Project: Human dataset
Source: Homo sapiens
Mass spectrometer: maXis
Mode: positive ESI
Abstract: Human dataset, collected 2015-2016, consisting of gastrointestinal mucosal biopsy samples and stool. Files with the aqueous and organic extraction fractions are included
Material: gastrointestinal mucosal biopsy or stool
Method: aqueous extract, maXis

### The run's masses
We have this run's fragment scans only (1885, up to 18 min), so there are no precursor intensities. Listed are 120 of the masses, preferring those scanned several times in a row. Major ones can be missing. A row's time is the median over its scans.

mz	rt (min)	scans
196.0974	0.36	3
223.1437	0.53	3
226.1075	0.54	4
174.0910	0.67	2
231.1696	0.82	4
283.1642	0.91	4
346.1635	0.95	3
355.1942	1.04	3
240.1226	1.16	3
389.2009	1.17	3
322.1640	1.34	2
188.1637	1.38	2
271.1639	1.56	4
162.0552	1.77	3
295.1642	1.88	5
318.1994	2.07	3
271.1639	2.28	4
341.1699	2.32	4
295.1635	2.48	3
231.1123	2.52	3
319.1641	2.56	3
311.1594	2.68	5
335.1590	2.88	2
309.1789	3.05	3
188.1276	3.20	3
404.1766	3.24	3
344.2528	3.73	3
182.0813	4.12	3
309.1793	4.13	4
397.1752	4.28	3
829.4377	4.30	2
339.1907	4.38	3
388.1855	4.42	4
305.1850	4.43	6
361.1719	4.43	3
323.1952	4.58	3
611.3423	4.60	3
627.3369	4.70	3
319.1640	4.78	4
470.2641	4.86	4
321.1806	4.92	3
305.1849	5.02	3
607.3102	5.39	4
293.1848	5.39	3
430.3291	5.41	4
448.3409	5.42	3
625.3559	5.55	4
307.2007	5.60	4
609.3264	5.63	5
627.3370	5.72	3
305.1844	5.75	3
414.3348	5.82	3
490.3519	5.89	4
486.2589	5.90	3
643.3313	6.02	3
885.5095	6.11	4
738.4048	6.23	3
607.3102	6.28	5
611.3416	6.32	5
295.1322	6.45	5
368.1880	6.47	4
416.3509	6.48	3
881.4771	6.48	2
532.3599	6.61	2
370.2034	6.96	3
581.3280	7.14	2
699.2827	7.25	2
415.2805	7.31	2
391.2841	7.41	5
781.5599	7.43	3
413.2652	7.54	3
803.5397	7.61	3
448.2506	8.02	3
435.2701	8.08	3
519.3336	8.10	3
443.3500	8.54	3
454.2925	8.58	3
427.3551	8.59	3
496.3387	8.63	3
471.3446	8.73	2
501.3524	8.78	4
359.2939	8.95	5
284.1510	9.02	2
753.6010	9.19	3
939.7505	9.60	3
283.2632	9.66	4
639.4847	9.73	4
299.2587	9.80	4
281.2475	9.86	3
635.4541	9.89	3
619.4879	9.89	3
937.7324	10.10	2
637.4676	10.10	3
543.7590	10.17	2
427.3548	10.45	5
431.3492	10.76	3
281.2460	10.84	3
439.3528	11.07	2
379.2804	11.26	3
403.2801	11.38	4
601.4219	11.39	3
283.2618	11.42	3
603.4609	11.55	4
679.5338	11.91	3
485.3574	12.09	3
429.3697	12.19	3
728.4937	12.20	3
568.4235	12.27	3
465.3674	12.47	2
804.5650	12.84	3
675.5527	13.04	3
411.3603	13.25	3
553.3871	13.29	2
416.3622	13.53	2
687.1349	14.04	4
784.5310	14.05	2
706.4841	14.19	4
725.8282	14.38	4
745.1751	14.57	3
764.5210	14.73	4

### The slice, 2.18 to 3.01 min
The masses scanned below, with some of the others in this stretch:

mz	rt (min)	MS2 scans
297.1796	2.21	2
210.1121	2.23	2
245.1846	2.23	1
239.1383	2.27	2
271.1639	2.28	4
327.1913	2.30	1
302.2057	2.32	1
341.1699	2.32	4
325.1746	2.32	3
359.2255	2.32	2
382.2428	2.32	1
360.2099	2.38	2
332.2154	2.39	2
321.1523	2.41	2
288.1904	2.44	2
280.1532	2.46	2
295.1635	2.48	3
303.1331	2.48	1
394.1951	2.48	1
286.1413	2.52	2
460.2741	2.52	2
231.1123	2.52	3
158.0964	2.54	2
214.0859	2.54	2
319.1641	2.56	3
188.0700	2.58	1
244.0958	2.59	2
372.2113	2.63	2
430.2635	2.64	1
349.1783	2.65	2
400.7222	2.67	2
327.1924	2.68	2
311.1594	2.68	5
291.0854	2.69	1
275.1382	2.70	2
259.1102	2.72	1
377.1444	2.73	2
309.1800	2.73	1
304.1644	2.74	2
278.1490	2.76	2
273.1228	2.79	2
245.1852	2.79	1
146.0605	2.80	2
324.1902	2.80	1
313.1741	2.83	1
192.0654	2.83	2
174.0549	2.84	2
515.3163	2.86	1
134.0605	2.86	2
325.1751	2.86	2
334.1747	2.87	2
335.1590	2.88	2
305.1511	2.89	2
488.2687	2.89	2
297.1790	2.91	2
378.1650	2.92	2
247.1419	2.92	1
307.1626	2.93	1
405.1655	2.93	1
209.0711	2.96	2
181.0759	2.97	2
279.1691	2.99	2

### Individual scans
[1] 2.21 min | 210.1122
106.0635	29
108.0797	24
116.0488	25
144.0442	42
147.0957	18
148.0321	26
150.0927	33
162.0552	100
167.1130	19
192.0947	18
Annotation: C11H16NO3+; most likely C11H15NO3 as [M+H]+. No structure assigned. Much of the strong signal is not assigned to this ion.

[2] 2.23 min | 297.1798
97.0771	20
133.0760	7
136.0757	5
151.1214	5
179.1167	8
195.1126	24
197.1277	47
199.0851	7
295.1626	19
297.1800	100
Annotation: Tentative composition C15H25N2O4+. A better scan would help confirm this.
Peak assignments: m/z 297.1800 precursor | m/z 199.0851 C9H13NO4+• | m/z 197.1277 C10H17N2O2+ | m/z 195.1126 C10H15N2O2+ | m/z 136.0757 C8H10NO+ | m/z 133.0760 C8H9N2+

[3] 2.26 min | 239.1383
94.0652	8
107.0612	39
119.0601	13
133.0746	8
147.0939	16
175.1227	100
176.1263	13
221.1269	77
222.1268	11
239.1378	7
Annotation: Losses from the precursor: CH2O2 + H2O to 175.1227. Small ions: 119.0601 C7H7N2+, 94.0652 C6H8N+.

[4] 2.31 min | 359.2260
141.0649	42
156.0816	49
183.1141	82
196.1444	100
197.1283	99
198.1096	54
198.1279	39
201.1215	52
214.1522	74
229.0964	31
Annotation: Small ions: 156.0816 C11H10N+.

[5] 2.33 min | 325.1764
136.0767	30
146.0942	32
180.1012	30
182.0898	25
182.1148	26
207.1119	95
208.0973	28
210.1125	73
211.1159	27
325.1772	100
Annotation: Small ions: 136.0767 C8H10NO+. Possible markers: 136.0767 (tyrosine immonium).

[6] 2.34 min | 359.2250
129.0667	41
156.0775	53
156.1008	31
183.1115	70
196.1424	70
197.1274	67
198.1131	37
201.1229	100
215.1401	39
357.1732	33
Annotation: No confident match or formula.

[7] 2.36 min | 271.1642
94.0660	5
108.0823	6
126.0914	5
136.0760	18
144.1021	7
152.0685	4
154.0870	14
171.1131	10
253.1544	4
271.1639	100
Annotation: C13H23N2O4+; most likely C13H22N2O4 as [M+H]+. No structure assigned.
Possible structures for C13H22N2O4 [M+H]+ (probability): O=C(O)CCCCN=CCC=NCCCCC(=O)O (in silico): 10% | not listed: 90%
Peak assignments: m/z 271.1639 precursor | m/z 253.1544 C13H21N2O3+ | m/z 171.1131 C8H15N2O2+ | m/z 154.0870 C8H12NO2+ | m/z 144.1021 C7H14NO2+ | m/z 136.0760 C8H10NO+ | m/z 126.0914 C7H12NO+ | m/z 94.0660 C6H8N+

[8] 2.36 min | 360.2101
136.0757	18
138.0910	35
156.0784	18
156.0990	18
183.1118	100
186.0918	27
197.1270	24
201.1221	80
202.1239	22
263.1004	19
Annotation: Tentative composition C16H30N3O6+. This spectrum alone may not be enough to confirm it.
Peak assignments: m/z 201.1221 C9H17N2O3+ | m/z 186.0918 C12H12NO+ | m/z 183.1118 C9H15N2O2+ | m/z 138.0910 C8H12NO+ | m/z 136.0757 C8H10NO+

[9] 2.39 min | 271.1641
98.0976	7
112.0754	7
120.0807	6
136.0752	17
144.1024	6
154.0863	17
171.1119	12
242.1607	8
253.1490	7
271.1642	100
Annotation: C13H23N2O4+; most likely C13H22N2O4 as [M+H]+. No structure assigned. A better scan would help confirm this.
Peak assignments: m/z 271.1642 precursor | m/z 171.1119 C8H15N2O2+ | m/z 154.0863 C8H12NO2+ | m/z 144.1024 C7H14NO2+ | m/z 136.0752 C8H10NO+ | m/z 120.0807 C8H10N+ | m/z 112.0754 C6H10NO+

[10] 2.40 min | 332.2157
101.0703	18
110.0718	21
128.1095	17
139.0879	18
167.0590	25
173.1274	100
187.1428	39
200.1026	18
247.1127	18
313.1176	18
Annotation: Tentative composition C15H30N3O5+. This spectrum alone may not be enough to confirm it.

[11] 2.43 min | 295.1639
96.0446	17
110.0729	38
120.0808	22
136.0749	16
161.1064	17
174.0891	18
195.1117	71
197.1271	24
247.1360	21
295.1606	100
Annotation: Small ions: 120.0808 C8H10N+. Possible markers: 120.0808 (phenylalanine immonium).

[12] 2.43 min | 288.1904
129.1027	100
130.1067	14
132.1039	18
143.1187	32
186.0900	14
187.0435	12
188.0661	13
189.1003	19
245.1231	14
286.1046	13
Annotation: C13H26N3O4+; most likely C13H25N3O4 as [M+H]+. No structure assigned.

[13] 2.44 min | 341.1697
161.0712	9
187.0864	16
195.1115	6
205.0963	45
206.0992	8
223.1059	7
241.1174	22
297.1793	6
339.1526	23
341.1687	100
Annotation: C16H25N2O6+; most likely C16H24N2O6 as [M+H]+. No structure assigned.
Peak assignments: m/z 341.1687 precursor | m/z 297.1793 C15H25N2O4+ | m/z 241.1174 C11H17N2O4+ | m/z 205.0963 C11H13N2O2+ | m/z 195.1115 C10H15N2O2+ | m/z 187.0864 C11H11N2O+ | m/z 161.0712 C9H9N2O+

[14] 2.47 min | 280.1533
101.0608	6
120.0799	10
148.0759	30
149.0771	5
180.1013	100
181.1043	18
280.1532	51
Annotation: Ion formula C15H22NO4+; adduct and structure open. A better scan would help confirm this.
Peak assignments: m/z 280.1532 precursor | m/z 180.1013 C10H14NO2+ | m/z 148.0759 C9H10NO+ | m/z 120.0799 C8H10N+

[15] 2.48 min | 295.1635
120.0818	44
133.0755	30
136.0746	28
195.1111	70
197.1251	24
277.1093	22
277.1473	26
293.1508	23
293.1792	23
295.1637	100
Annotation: Tentative composition C15H23N2O4+. A better scan would help confirm this.

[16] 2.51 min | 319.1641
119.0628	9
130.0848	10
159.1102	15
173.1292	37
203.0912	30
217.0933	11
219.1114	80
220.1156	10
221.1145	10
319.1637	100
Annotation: Tentative composition C17H23N2O4+.

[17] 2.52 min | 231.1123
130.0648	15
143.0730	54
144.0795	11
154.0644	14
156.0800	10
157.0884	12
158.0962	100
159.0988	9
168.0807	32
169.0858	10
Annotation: [M+H]+ of Tetrahydroharman-3-carboxylic acid (C13H14N2O2); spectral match. CC1NC(C(=O)O)Cc2c1[nH]c1ccccc21.
Peak assignments: m/z 168.0807 C12H10N+ | m/z 158.0962 C11H12N+ | m/z 157.0884 C11H11N+• | m/z 156.0800 C11H10N+ | m/z 154.0644 C11H8N+ | m/z 143.0730 C10H9N+• | m/z 130.0648 C9H8N+ indolylmethyl (quinolinium)

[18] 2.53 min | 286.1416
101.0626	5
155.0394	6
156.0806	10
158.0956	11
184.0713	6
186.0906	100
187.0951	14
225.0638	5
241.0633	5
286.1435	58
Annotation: Tentative composition C17H20NO3+.
Peak assignments: m/z 286.1435 precursor | m/z 186.0906 C12H12NO+ | m/z 158.0956 C11H12N+ | m/z 156.0806 C11H10N+

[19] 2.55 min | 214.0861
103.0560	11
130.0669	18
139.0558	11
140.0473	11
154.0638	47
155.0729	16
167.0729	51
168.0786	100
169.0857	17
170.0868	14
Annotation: Appears at about the same time as scan 17, and the two masses fit one molecule, C13H14N2O2, as [M+H]+ there and [M+H-NH3]+ here. That would make the ion C13H12NO2+.

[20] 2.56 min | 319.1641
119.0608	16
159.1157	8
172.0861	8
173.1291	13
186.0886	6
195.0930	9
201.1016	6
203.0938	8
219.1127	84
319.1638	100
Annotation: C17H23N2O4+; most likely C17H22N2O4 as [M+H]+. No structure assigned.
Peak assignments: m/z 319.1638 precursor | m/z 219.1127 C12H15N2O2+ | m/z 201.1016 C12H13N2O+ | m/z 173.1291 C8H17N2O2+ | m/z 119.0608 C7H7N2+

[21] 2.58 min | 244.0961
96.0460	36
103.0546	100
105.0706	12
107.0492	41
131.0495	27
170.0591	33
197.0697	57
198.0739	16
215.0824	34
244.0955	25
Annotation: C14H14NO3+; most likely C14H13NO3 as [M+H]+. No structure assigned.
Possible structures for C14H13NO3 [M+H]+ (probability): 4-(ethoxymethylene)-2-styryloxazol-5-one, CCOC=C1N=C(C=Cc2ccccc2)OC1=O: 8% | 1-(3-hydroxy-3,4-dihydro-2H-chromen-4-yl)pyridin-2-one, O=c1ccccn1C1c2ccccc2OCC1O: 5% | not listed: 87%
Peak assignments: m/z 244.0955 precursor | m/z 170.0591 C11H8NO+ | m/z 131.0495 C9H7O+ | m/z 107.0492 C7H7O+ | m/z 105.0706 C8H9+ | m/z 103.0546 C8H7+

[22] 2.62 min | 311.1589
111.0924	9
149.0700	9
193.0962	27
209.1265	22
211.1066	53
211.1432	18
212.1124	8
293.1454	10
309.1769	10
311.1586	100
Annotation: C15H23N2O5+; most likely C15H22N2O5 as [M+H]+. No structure assigned. A better scan would help confirm this.
Peak assignments: m/z 311.1586 precursor | m/z 211.1432 C11H19N2O2+ | m/z 211.1066 C10H15N2O3+ | m/z 193.0962 C10H13N2O2+ | m/z 149.0700 C8H9N2O+ | m/z 111.0924 C6H11N2+

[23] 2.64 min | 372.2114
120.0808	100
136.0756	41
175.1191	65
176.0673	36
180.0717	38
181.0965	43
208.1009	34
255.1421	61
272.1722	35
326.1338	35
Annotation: Small ions: 120.0808 C8H10N+. Possible markers: 120.0808 (phenylalanine immonium).

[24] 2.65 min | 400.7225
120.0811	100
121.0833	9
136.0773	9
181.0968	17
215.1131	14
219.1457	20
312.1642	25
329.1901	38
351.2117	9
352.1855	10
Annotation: Small ions: 120.0811 C8H10N+. Possible markers: 120.0811 (phenylalanine immonium).

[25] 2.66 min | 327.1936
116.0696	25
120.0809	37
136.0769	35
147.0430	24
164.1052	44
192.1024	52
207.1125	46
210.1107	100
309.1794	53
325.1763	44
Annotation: Small ions: 120.0809 C8H10N+, 116.0696 C5H10NO2+. Possible markers: 120.0809 (phenylalanine immonium).

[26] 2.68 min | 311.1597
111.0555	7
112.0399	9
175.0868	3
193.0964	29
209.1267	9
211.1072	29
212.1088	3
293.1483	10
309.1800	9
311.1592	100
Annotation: Tentative composition C15H23N2O5+.
Peak assignments: m/z 311.1592 precursor | m/z 293.1483 C15H21N2O4+ | m/z 211.1072 C10H15N2O3+ | m/z 193.0964 C10H13N2O2+ | m/z 175.0868 C10H11N2O+ | m/z 112.0399 C5H6NO2+ | m/z 111.0555 C5H7N2O+

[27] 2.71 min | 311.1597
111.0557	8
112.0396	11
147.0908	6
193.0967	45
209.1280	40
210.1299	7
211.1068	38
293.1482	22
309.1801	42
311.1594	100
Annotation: Tentative composition C15H23N2O5+.
Peak assignments: m/z 311.1594 precursor | m/z 293.1482 C15H21N2O4+ | m/z 211.1068 C10H15N2O3+ | m/z 209.1280 C11H17N2O2+ | m/z 193.0967 C10H13N2O2+ | m/z 147.0908 C9H11N2+ | m/z 112.0396 C5H6NO2+ | m/z 111.0557 C5H7N2O+

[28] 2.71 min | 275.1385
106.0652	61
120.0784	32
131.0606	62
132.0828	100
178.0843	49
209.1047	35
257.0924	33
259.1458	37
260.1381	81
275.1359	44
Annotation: Tentative composition C15H19N2O3+. A better scan would help confirm this. Much of the strong signal is not assigned to this ion.

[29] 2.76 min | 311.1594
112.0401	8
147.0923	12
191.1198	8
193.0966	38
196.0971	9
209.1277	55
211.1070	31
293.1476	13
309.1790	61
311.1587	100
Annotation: Tentative composition C15H23N2O5+. A better scan would help confirm this.
Peak assignments: m/z 311.1587 precursor | m/z 211.1070 C10H15N2O3+ | m/z 209.1277 C11H17N2O2+ | m/z 196.0971 C10H14NO3+ | m/z 193.0966 C10H13N2O2+ | m/z 147.0923 C9H11N2+ | m/z 112.0401 C5H6NO2+

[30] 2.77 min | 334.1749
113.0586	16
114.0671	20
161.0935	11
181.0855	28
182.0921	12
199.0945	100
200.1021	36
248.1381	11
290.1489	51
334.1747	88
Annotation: Formula candidates: C17H24N3O4+, score 0.88. If right, neutral C17H23N3O4, [M+H]+. Under C17H24N3O4+: fragment formulas: 290.1489 C15H20N3O3+, 248.1381 C13H18N3O2+, 200.1021 C8H14N3O3+, 182.0921 C8H12N3O2+, 181.0855 C10H13O3+, 114.0671 C4H8N3O+.

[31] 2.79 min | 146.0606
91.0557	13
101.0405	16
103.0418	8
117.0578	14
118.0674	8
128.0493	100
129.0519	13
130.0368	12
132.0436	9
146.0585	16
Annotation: Losses from the precursor: CH3NO to 101.0405. Small ions: 128.0493 C9H6N+.

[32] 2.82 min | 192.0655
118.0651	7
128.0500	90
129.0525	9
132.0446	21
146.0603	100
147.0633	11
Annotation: [M+H]+, C10H9NO3, O=C(O)CC1C(O)=Nc2ccccc21, (2-oxo-2,3-dihydro-1H-indol-3-yl)acetic acid [level 2].
Peak assignments: m/z 146.0603 C9H8NO+ | m/z 132.0446 C8H6NO+ from *C1C(O)=Nc2ccccc21 | m/z 128.0500 C9H6N+ | m/z 118.0651 C8H8N+

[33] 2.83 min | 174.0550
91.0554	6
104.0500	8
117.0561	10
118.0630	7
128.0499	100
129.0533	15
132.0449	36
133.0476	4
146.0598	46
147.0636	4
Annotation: Elutes with scan 32, and the two masses fit one molecule, C10H9NO3, as [M+H]+ there and [M+H-H2O]+ here. The ion is then C10H8NO2+.
Peak assignments: m/z 146.0598 C9H8NO+ | m/z 132.0449 C8H6NO+ | m/z 128.0499 C9H6N+ | m/z 104.0500 C7H6N+

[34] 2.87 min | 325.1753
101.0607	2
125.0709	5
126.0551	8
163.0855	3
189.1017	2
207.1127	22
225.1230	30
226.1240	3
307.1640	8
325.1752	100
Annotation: Tentative composition C16H25N2O5+. A better scan would help confirm this.
Peak assignments: m/z 325.1752 precursor | m/z 307.1640 C16H23N2O4+ | m/z 225.1230 C11H17N2O3+ | m/z 207.1127 C11H15N2O2+ | m/z 189.1017 C11H13N2O+ | m/z 126.0551 C6H8NO2+ | m/z 125.0709 C6H9N2O+ | m/z 101.0607 C5H9O2+

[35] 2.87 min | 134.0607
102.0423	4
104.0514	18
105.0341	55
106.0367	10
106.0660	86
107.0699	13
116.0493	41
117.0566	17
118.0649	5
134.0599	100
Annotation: Losses from the precursor: CO to 106.0660, CH2O to 104.0514. Small ions: 118.0649 C8H8N+, 116.0493 C8H6N+, 106.0660 C7H8N+.

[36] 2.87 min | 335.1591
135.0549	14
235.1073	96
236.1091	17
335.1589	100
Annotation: C17H23N2O5+; most likely C17H22N2O5 as [M+H]+. No structure assigned. A better scan would help confirm this.
Peak assignments: m/z 335.1589 precursor | m/z 235.1073 C12H15N2O3+ | m/z 135.0549 C7H7N2O+

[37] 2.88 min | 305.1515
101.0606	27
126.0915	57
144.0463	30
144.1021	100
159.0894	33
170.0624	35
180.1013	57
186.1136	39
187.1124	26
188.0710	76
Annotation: Formula candidates: C13H25N2O4S+, score 0.60. If right, neutral C13H24N2O4S, [M+H]+. Under C13H25N2O4S+: fragments: 186.1136 C9H16NO3+, 180.1013 C10H14NO2+, 170.0624 C8H12NOS+, 144.1021 C7H14NO2+, 126.0915 C7H12NO+, 101.0606 C5H9O2+.

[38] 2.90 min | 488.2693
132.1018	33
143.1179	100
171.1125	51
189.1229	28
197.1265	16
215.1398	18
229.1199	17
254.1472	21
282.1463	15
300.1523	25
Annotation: C21H38N5O8+; most likely C21H37N5O8 as [M+H]+. No structure assigned. A better scan would help confirm this.
Peak assignments: m/z 300.1523 C8H22N5O7+ | m/z 229.1199 C13H15N3O+• | m/z 215.1398 C10H19N2O3+ | m/z 197.1265 C8H15N5O+• | m/z 189.1229 C8H17N2O3+ | m/z 171.1125 C8H15N2O2+ | m/z 143.1179 C7H15N2O+ | m/z 132.1018 C6H14NO2+

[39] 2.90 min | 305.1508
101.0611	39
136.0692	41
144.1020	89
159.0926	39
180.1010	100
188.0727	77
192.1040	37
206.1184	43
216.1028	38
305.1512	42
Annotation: Unassigned.

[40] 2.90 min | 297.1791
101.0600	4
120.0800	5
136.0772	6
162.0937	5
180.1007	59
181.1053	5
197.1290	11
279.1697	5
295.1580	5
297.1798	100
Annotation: Tentative composition C15H25N2O4+.
Peak assignments: m/z 297.1798 precursor | m/z 279.1697 C15H23N2O3+ | m/z 197.1290 C10H17N2O2+ | m/z 180.1007 C10H14NO2+ | m/z 120.0800 C8H10N+ | m/z 101.0600 C5H9O2+

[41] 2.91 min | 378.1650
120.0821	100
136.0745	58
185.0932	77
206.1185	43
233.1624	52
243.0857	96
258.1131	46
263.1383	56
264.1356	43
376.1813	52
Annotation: Tentative composition C18H24N3O6+.
Peak assignments: m/z 263.1383 C14H19N2O3+ | m/z 258.1131 C15H16NO3+ | m/z 243.0857 C11H15O6+ | m/z 206.1185 C12H16NO2+ | m/z 185.0932 C8H13N2O3+

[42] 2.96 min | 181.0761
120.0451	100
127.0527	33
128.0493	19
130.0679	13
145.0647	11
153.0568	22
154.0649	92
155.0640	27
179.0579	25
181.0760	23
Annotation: Ion formula C12H9N2+; adduct and structure open. A better scan would help confirm this. Much of the strong signal is not assigned to this ion.

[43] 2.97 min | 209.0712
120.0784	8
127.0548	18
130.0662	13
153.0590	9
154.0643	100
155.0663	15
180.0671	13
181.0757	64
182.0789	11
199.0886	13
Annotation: C13H9N2O+; most likely C13H8N2O as [M+H]+. No structure assigned. A better scan would help confirm this.
Peak assignments: m/z 181.0757 C12H9N2+ | m/z 180.0671 C12H8N2+• | m/z 154.0643 C11H8N+ | m/z 127.0548 C10H7+

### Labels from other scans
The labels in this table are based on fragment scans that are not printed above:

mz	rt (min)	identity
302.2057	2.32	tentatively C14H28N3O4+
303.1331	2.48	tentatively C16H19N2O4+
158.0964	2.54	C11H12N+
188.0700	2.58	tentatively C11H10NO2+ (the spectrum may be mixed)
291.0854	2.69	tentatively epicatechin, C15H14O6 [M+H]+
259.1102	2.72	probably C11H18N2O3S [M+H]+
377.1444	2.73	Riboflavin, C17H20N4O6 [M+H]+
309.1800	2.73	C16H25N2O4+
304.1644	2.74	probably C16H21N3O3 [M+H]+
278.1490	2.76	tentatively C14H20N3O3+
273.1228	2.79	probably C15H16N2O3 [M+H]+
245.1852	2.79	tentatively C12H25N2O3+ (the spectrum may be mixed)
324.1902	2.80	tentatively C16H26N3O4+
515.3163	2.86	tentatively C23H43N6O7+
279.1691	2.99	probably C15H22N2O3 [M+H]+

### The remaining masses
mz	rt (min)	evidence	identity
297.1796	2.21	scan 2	tentatively C15H25N2O4+
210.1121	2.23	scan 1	probably C11H15NO3 [M+H]+ (the spectrum may be mixed)
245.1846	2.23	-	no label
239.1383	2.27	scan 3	no label
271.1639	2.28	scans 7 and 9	probably C13H22N2O4 [M+H]+
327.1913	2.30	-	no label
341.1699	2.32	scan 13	probably C16H24N2O6 [M+H]+
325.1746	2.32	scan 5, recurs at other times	no label (perhaps background, or a peak's tail)
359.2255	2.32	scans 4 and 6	no label
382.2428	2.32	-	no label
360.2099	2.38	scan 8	tentatively C16H30N3O6+
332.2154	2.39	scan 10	tentatively C15H30N3O5+
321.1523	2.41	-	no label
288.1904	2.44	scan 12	probably C13H25N3O4 [M+H]+
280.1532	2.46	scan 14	probably C15H22NO4+
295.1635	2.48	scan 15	tentatively C15H23N2O4+
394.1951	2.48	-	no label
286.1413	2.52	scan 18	tentatively C17H20NO3+
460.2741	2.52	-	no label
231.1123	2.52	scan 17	putatively Tetrahydroharman-3-carboxylic acid, C13H14N2O2 [M+H]+
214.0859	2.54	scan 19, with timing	probably [M+H-NH3]+ of the molecule that gives 231.1123 (putatively Tetrahydroharman-3-carboxylic acid)
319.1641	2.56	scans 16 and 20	probably C17H22N2O4 [M+H]+
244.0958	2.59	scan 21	probably C14H13NO3 [M+H]+
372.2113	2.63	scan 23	no label
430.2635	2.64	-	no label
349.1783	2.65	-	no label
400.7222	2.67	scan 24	no label
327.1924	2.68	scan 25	no label
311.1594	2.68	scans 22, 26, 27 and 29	probably C15H22N2O5 [M+H]+
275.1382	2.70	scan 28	tentatively C15H19N2O3+ (the spectrum may be mixed)
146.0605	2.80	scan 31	no label
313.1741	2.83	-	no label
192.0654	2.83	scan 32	putatively (2-oxo-2,3-dihydro-1H-indol-3-yl)acetic acid, C10H9NO3 [M+H]+
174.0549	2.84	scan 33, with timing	probably [M+H-H2O]+ of the molecule that gives 192.0654 (putatively (2-oxo-2,3-dihydro-1H-indol-3-yl)acetic acid)
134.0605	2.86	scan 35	no label
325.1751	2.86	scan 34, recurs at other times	tentatively C16H25N2O5+ (perhaps background, or a peak's tail)
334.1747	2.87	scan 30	no label
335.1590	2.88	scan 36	probably C17H22N2O5 [M+H]+
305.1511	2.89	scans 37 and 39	no label
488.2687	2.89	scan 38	probably C21H37N5O8 [M+H]+
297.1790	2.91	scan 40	tentatively C15H25N2O4+
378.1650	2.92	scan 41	tentatively C18H24N3O6+
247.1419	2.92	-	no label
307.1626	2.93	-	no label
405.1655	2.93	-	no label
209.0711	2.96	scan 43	probably C13H8N2O [M+H]+
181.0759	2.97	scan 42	probably C12H9N2+ (the spectrum may be mixed)

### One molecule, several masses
- At 2.52 min, 2 masses probably come from one molecule, putatively Tetrahydroharman-3-carboxylic acid (C13H14N2O2): 231.1123 [M+H]+ and 214.0859 [M+H-NH3]+.
- At 2.83 min, 2 masses probably come from one molecule, putatively (2-oxo-2,3-dihydro-1H-indol-3-yl)acetic acid (C10H9NO3): 192.0654 [M+H]+ and 174.0549 [M+H-H2O]+.